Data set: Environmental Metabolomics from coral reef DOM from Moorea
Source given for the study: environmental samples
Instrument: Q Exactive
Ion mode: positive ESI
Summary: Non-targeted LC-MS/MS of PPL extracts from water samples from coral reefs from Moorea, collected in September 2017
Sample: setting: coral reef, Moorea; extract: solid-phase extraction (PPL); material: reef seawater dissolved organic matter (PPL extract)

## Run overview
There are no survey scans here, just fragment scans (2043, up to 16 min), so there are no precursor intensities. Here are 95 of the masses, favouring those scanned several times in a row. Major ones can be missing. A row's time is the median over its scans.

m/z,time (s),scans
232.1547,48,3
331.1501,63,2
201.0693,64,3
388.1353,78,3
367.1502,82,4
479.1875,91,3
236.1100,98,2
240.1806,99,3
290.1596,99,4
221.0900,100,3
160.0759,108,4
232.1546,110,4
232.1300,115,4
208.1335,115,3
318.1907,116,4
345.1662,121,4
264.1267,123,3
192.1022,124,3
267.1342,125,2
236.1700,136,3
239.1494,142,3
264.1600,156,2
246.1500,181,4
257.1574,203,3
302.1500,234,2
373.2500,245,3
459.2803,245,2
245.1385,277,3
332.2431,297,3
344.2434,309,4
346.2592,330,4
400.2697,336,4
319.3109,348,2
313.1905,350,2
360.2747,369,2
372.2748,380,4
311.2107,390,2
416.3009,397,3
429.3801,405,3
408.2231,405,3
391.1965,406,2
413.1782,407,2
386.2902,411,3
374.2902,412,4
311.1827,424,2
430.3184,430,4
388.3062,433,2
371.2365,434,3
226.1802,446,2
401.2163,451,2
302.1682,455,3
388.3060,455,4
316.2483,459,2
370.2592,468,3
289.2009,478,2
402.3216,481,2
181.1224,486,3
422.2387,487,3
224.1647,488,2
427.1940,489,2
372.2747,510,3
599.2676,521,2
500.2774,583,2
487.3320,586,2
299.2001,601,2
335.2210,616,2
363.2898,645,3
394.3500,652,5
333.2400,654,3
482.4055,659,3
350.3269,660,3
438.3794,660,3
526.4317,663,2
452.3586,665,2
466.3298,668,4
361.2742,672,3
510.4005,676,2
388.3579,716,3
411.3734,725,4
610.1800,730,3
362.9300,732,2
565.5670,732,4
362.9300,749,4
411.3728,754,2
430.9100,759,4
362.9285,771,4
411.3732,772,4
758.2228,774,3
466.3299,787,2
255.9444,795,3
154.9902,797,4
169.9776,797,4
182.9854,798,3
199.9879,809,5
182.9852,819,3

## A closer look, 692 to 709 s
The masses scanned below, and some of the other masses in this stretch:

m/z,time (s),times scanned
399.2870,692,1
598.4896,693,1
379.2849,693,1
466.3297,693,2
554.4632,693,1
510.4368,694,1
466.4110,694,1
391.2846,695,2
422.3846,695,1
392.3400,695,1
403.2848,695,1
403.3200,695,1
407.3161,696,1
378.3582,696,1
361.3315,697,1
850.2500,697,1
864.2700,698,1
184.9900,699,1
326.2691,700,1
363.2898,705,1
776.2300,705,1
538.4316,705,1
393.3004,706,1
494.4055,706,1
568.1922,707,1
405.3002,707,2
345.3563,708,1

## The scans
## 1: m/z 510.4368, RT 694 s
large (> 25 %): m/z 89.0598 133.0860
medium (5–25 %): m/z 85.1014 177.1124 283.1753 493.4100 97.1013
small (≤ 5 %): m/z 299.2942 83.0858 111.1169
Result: [M+NH4]+ of C27H56O7; a weak lead is CCCCCCCCCCCCCCCOCCOCCOCCOCCOCCOCCO or something close to it. Confidence 0.51. Likely class: Organooxygen compounds.
Annotated peaks:
85.1014 C6H13+
97.1013 C7H13+
283.1753 C12H27O7+
493.4100 C27H57O7+ (NH3 lost)

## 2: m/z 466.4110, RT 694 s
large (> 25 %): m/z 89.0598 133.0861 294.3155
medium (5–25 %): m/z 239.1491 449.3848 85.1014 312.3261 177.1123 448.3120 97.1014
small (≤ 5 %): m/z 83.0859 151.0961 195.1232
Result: [M+NH4]+ of C25H52O6; a weak lead is CCCCCCCCCCCCCCCOCCOCCOCCOCCOCCO or something close to it. Confidence 0.52. Likely class: Organooxygen compounds.
Annotated peaks:
83.0859 C6H11+
85.1014 C6H13+
97.1014 C7H13+
239.1491 C10H23O6+
449.3848 C25H53O6+ (NH3 lost)

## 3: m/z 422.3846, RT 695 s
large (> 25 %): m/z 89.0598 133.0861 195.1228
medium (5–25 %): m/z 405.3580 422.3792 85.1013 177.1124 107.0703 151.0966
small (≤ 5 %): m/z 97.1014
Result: [M+NH4]+ of C23H48O5; a weak lead is 2-[2-[2-(2-pentadecoxyethoxy)ethoxy]ethoxy]ethanol, CCCCCCCCCCCCCCCOCCOCCOCCOCCO or something close to it. Confidence 0.52. Likely class: Organooxygen compounds.
Annotated peaks:
85.1013 C6H13+
107.0703 C4H11O3+
151.0966 C6H15O4+
195.1228 C8H19O5+
405.3580 C23H49O5+ (NH3 lost)

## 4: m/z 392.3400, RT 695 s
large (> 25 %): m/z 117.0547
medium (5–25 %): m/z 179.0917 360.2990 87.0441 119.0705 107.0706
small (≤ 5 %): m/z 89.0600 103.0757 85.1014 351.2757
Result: Ion C21H46NO5+, likely [M+NH4]+ of C21H42O5; structure open. Confidence 0.87.
Annotated peaks:
85.1014 C6H13+
87.0441 C4H7O2+
103.0757 C5H11O2+
107.0706 C4H11O3+
117.0547 C5H9O3+
119.0705 C5H11O3+
179.0917 C7H15O5+
Possible structures for C21H42O5 [M+NH4]+ (probability):
0.17 CCCCCCCCCCCCCCOCCOCCOCC(=O)OC (in silico)
0.83 something else

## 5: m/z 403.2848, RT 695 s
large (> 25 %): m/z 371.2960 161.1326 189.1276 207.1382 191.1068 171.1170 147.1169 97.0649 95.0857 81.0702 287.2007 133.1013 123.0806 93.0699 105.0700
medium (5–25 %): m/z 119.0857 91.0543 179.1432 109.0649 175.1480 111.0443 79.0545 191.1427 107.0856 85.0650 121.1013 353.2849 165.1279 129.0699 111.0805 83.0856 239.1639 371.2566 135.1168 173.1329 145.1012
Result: The ion is C25H39O4+. Confidence 0.93.
Annotated peaks:
79.0545 C6H7+
81.0702 C6H9+
83.0856 C6H11+
85.0650 C5H9O+
91.0543 C7H7+
93.0699 C7H9+
95.0857 C7H11+
97.0649 C6H9O+
105.0700 C8H9+
107.0856 C8H11+
109.0649 C7H9O+
111.0443 C6H7O2+
111.0805 C7H11O+
119.0857 C9H11+
121.1013 C9H13+
123.0806 C8H11O+
129.0699 C10H9+
133.1013 C10H13+
135.1168 C10H15+
145.1012 C11H13+
147.1169 C11H15+
161.1326 C12H17+
165.1279 C11H17O+
171.1170 C13H15+
173.1329 C13H17+
175.1480 C13H19+
179.1432 C12H19O+
189.1276 C13H17O+
191.1068 C12H15O2+
191.1427 C13H19O+
207.1382 C13H19O2+
239.1639 C14H23O3+
287.2007 C19H27O2+

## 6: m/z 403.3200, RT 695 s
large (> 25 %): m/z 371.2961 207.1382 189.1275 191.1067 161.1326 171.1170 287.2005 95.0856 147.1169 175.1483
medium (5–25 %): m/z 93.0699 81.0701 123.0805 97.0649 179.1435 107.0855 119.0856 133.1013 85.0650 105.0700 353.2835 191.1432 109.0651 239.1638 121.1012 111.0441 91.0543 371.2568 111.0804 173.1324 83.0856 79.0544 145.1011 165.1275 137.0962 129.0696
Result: Ranked ion formulas (unconfirmed): C26H43O3+, score 0.85. Under C26H43O3+: assigned ions: 371.2961 C25H39O2+, 353.2835 C25H37O+, 287.2005 C19H27O2+, 239.1638 C14H23O3+, 207.1382 C13H19O2+, 191.1432 C13H19O+, 191.1067 C12H15O2+, 189.1275 C13H17O+, 179.1435 C12H19O+, 175.1483 C13H19+, 173.1324 C13H17+, 171.1170 C13H15+, 165.1275 C11H17O+, 161.1326 C12H17+, 147.1169 C11H15+, 145.1011 C11H13+, 137.0962 C9H13O+, 133.1013 C10H13+, 129.0696 C10H9+, 123.0805 C8H11O+, 121.1012 C9H13+, 119.0856 C9H11+, 111.0804 C7H11O+, 111.0441 C6H7O2+, 109.0651 C7H9O+, 107.0855 C8H11+, 105.0700 C8H9+, 97.0649 C6H9O+, 95.0856 C7H11+, 93.0699 C7H9+, 91.0543 C7H7+, 85.0650 C5H9O+, 83.0856 C6H11+, 81.0701 C6H9+, 79.0544 C6H7+.

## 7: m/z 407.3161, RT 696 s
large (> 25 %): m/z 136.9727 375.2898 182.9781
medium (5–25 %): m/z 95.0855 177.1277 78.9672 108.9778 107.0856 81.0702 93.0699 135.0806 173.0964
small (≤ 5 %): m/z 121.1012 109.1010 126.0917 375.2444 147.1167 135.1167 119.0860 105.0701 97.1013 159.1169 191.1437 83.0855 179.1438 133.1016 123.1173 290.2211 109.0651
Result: The ion is C25H43O4+. A better scan would help confirm this.

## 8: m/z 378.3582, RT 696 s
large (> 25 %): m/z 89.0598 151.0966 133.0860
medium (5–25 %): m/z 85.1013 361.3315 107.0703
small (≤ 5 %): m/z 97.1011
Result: [M+NH4]+ of C21H44O4; a weak lead is 2-[2-(2-pentadecoxyethoxy)ethoxy]ethanol, CCCCCCCCCCCCCCCOCCOCCOCCO or something close to it. Confidence 0.66. Likely class: Organooxygen compounds.
Annotated peaks:
85.1013 C6H13+
107.0703 C4H11O3+
151.0966 C6H15O4+
361.3315 C21H45O4+ (NH3 lost)

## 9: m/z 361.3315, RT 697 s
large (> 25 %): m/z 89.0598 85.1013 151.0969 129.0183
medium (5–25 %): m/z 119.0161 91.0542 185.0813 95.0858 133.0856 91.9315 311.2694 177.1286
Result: Elutes with scan 8, and together they fit one molecule, C21H44O4, as [M+NH4]+ there and [M+H]+ here. [M+H]+ of C21H44O4; a weak lead is 2-[2-(2-pentadecoxyethoxy)ethoxy]ethanol, CCCCCCCCCCCCCCCOCCOCCOCCO or something close to it. Confidence 0.52. Likely class: Organooxygen compounds.
Annotated peaks:
85.1013 C6H13+
91.0542 C7H7+
95.0858 C7H11+
151.0969 C6H15O4+
Possible structures for C21H44O4 [M+H]+ (probability):
0.43 2-[2-(2-pentadecoxyethoxy)ethoxy]ethanol, CCCCCCCCCCCCCCCOCCOCCOCCO
0.57 something else

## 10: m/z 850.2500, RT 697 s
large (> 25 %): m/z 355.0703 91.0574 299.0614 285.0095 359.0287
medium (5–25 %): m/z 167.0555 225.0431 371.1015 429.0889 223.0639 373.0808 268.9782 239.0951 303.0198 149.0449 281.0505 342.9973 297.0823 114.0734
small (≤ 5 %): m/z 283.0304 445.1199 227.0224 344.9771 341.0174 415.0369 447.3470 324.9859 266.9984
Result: Reads as siloxane background ion. Confidence 0.95.

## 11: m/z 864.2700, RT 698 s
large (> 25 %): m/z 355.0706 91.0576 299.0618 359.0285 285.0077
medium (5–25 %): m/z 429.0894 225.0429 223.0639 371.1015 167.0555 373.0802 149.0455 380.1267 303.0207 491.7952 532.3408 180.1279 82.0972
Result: Reads as siloxane background ion. Confidence 0.95.

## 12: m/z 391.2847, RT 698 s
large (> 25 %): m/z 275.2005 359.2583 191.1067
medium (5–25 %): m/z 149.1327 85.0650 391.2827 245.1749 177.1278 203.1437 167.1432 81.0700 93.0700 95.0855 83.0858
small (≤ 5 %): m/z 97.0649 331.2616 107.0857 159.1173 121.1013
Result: Ion formula probably C24H39O4+. Confidence 0.88.
Annotated peaks:
81.0700 C6H9+
83.0858 C6H11+
85.0650 C5H9O+
93.0700 C7H9+
95.0855 C7H11+
97.0649 C6H9O+
149.1327 C11H17+
167.1432 C11H19O+
177.1278 C12H17O+
191.1067 C12H15O2+
203.1437 C14H19O+
245.1749 C13H25O4+
275.2005 C18H27O2+
359.2583 C23H35O3+ (CH4O lost)
391.2827 C24H39O4+ precursor

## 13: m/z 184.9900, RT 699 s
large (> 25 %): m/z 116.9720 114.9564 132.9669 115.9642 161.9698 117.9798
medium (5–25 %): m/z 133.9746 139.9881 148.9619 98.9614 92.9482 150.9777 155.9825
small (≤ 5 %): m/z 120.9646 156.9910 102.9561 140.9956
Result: Reads as inorganic or metal-containing ion. Confidence 0.80.

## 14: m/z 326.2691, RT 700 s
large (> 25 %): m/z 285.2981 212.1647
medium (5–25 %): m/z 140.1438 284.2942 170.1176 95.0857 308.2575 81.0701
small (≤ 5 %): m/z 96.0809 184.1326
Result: The ion is C19H36NO3+. A better scan would help confirm this. Some main peaks are unassigned, so the spectrum may be mixed.

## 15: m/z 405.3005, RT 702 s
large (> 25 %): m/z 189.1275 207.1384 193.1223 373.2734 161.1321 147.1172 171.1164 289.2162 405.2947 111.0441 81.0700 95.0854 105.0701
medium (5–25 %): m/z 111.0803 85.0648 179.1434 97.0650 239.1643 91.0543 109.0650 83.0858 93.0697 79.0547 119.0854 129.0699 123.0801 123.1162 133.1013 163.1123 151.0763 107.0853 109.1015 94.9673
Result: The ion is C25H41O4+. Confidence 0.91.
Annotated peaks:
79.0547 C6H7+
81.0700 C6H9+
83.0858 C6H11+
85.0648 C5H9O+
91.0543 C7H7+
93.0697 C7H9+
95.0854 C7H11+
97.0650 C6H9O+
105.0701 C8H9+
107.0853 C8H11+
109.0650 C7H9O+
109.1015 C8H13+
111.0441 C6H7O2+
111.0803 C7H11O+
119.0854 C9H11+
123.0801 C8H11O+
123.1162 C9H15+
129.0699 C10H9+
133.1013 C10H13+
147.1172 C11H15+
151.0763 C9H11O2+
161.1321 C12H17+
163.1123 C11H15O+
171.1164 C13H15+
179.1434 C12H19O+
189.1275 C13H17O+
193.1223 C12H17O2+
207.1384 C13H19O2+
239.1643 C14H23O3+
289.2162 C19H29O2+
373.2734 C24H37O3+ (CH4O lost)

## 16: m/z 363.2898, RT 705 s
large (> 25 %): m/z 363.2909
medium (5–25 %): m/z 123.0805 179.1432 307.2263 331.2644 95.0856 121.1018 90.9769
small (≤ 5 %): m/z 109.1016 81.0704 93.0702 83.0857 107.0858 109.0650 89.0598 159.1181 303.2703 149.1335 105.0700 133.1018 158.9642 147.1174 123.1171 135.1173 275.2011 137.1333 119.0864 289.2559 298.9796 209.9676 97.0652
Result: [M+H]+ of C23H38O3; a weak lead is methyl 11-(3,4-dimethyl-5-pentylfuran-2-yl)undec-10-enoate, CCCCCc1oc(C=CCCCCCCCCC(=O)OC)c(C)c1C or something close to it. Confidence 0.52. Likely class: Fatty Acyls.
Annotated peaks:
81.0704 C6H9+
83.0857 C6H11+
93.0702 C7H9+
95.0856 C7H11+
97.0652 C6H9O+
105.0700 C8H9+
107.0858 C8H11+
109.0650 C7H9O+
109.1016 C8H13+
119.0864 C9H11+
121.1018 C9H13+
123.0805 C8H11O+
123.1171 C9H15+
133.1018 C10H13+
135.1173 C10H15+
137.1333 C10H17+
147.1174 C11H15+
149.1335 C11H17+
179.1432 C12H19O+
275.2011 C18H27O2+ (C5H12O lost)
307.2263 C19H31O3+ (C4H8 lost)
331.2644 C22H35O2+ (CH4O lost)
363.2909 C23H39O3+ precursor
Possible structures for C23H38O3 [M+H]+ (probability):
0.33 methyl 11-(3,4-dimethyl-5-pentylfuran-2-yl)undec-10-enoate, CCCCCc1oc(C=CCCCCCCCCC(=O)OC)c(C)c1C
0.67 something else

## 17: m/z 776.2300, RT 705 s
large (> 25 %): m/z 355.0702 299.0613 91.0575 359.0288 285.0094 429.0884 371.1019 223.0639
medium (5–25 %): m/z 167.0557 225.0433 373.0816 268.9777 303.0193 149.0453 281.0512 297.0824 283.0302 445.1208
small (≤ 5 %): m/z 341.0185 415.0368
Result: Reads as siloxane background ion. Confidence 0.95.

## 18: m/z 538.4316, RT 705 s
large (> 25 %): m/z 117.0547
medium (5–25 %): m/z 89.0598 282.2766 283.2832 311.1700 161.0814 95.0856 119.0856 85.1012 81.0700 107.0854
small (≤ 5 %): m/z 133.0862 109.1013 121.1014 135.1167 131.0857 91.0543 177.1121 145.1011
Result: [M+NH4]+ of C28H56O8; a weak lead is CCCCCCCCCCCCCCCOCCOCCOCCOCCOCCOCC(=O)OC or something close to it. Confidence 0.70. Likely class: Carboxylic acids and derivatives.
Annotated peaks:
81.0700 C6H9+
85.1012 C6H13+
95.0856 C7H11+
107.0854 C8H11+
109.1013 C8H13+
117.0547 C5H9O3+
119.0856 C9H11+
121.1014 C9H13+
161.0814 C7H13O4+
311.1700 C13H27O8+

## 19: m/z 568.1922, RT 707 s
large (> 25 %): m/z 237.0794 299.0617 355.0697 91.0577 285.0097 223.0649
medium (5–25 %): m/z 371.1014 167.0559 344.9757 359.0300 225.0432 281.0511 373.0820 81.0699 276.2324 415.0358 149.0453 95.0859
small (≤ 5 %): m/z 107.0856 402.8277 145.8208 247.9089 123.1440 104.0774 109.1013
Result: Reads as siloxane background ion. Confidence 0.95.

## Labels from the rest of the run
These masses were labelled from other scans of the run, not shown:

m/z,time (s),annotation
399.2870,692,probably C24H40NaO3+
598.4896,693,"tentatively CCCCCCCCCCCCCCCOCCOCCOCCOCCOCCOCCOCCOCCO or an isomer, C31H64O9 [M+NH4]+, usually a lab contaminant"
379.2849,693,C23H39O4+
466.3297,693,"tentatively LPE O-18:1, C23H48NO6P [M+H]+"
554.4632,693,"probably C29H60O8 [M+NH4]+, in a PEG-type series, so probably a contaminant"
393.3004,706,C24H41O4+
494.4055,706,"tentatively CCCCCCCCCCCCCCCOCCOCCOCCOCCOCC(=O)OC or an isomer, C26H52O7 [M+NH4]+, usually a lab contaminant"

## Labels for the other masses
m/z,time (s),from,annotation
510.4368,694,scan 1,"tentatively CCCCCCCCCCCCCCCOCCOCCOCCOCCOCCOCCO or an isomer, C27H56O7 [M+NH4]+, usually a lab contaminant"
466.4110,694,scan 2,"tentatively CCCCCCCCCCCCCCCOCCOCCOCCOCCOCCO or an isomer, C25H52O6 [M+NH4]+, usually a lab contaminant"
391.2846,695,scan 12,tentatively C24H39O4+
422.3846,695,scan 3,"tentatively 2-[2-[2-(2-pentadecoxyethoxy)ethoxy]ethoxy]ethanol or an isomer, C23H48O5 [M+NH4]+, usually a lab contaminant"
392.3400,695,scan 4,probably C21H42O5 [M+NH4]+
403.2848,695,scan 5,C25H39O4+
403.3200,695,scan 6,unknown
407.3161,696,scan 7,probably C25H43O4+
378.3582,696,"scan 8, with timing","probably [M+NH4]+ of the molecule that gives 361.3315 (tentatively 2-[2-(2-pentadecoxyethoxy)ethoxy]ethanol or an isomer), usually a lab contaminant"
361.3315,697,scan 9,"tentatively 2-[2-(2-pentadecoxyethoxy)ethoxy]ethanol or an isomer, C21H44O4 [M+H]+, usually a lab contaminant"
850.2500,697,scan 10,probably a siloxane background ion
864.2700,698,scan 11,probably a siloxane background ion
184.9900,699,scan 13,probably an inorganic or metal-containing ion
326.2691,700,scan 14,probably C19H36NO3+ (the spectrum may be mixed)
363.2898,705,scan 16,"tentatively methyl 11-(3,4-dimethyl-5-pentylfuran-2-yl)undec-10-enoate or an isomer, C23H38O3 [M+H]+"
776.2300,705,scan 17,probably a siloxane background ion
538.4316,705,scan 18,"tentatively CCCCCCCCCCCCCCCOCCOCCOCCOCCOCCOCC(=O)OC or an isomer, C28H56O8 [M+NH4]+, usually a lab contaminant"
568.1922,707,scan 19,probably a siloxane background ion
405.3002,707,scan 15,C25H41O4+
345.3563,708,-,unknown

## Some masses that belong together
- At 697 s, 2 masses probably come from one molecule, tentatively 2-[2-(2-pentadecoxyethoxy)ethoxy]ethanol or an isomer (C21H44O4), usually a lab contaminant: 361.3315 [M+H]+ and 378.3582 [M+NH4]+.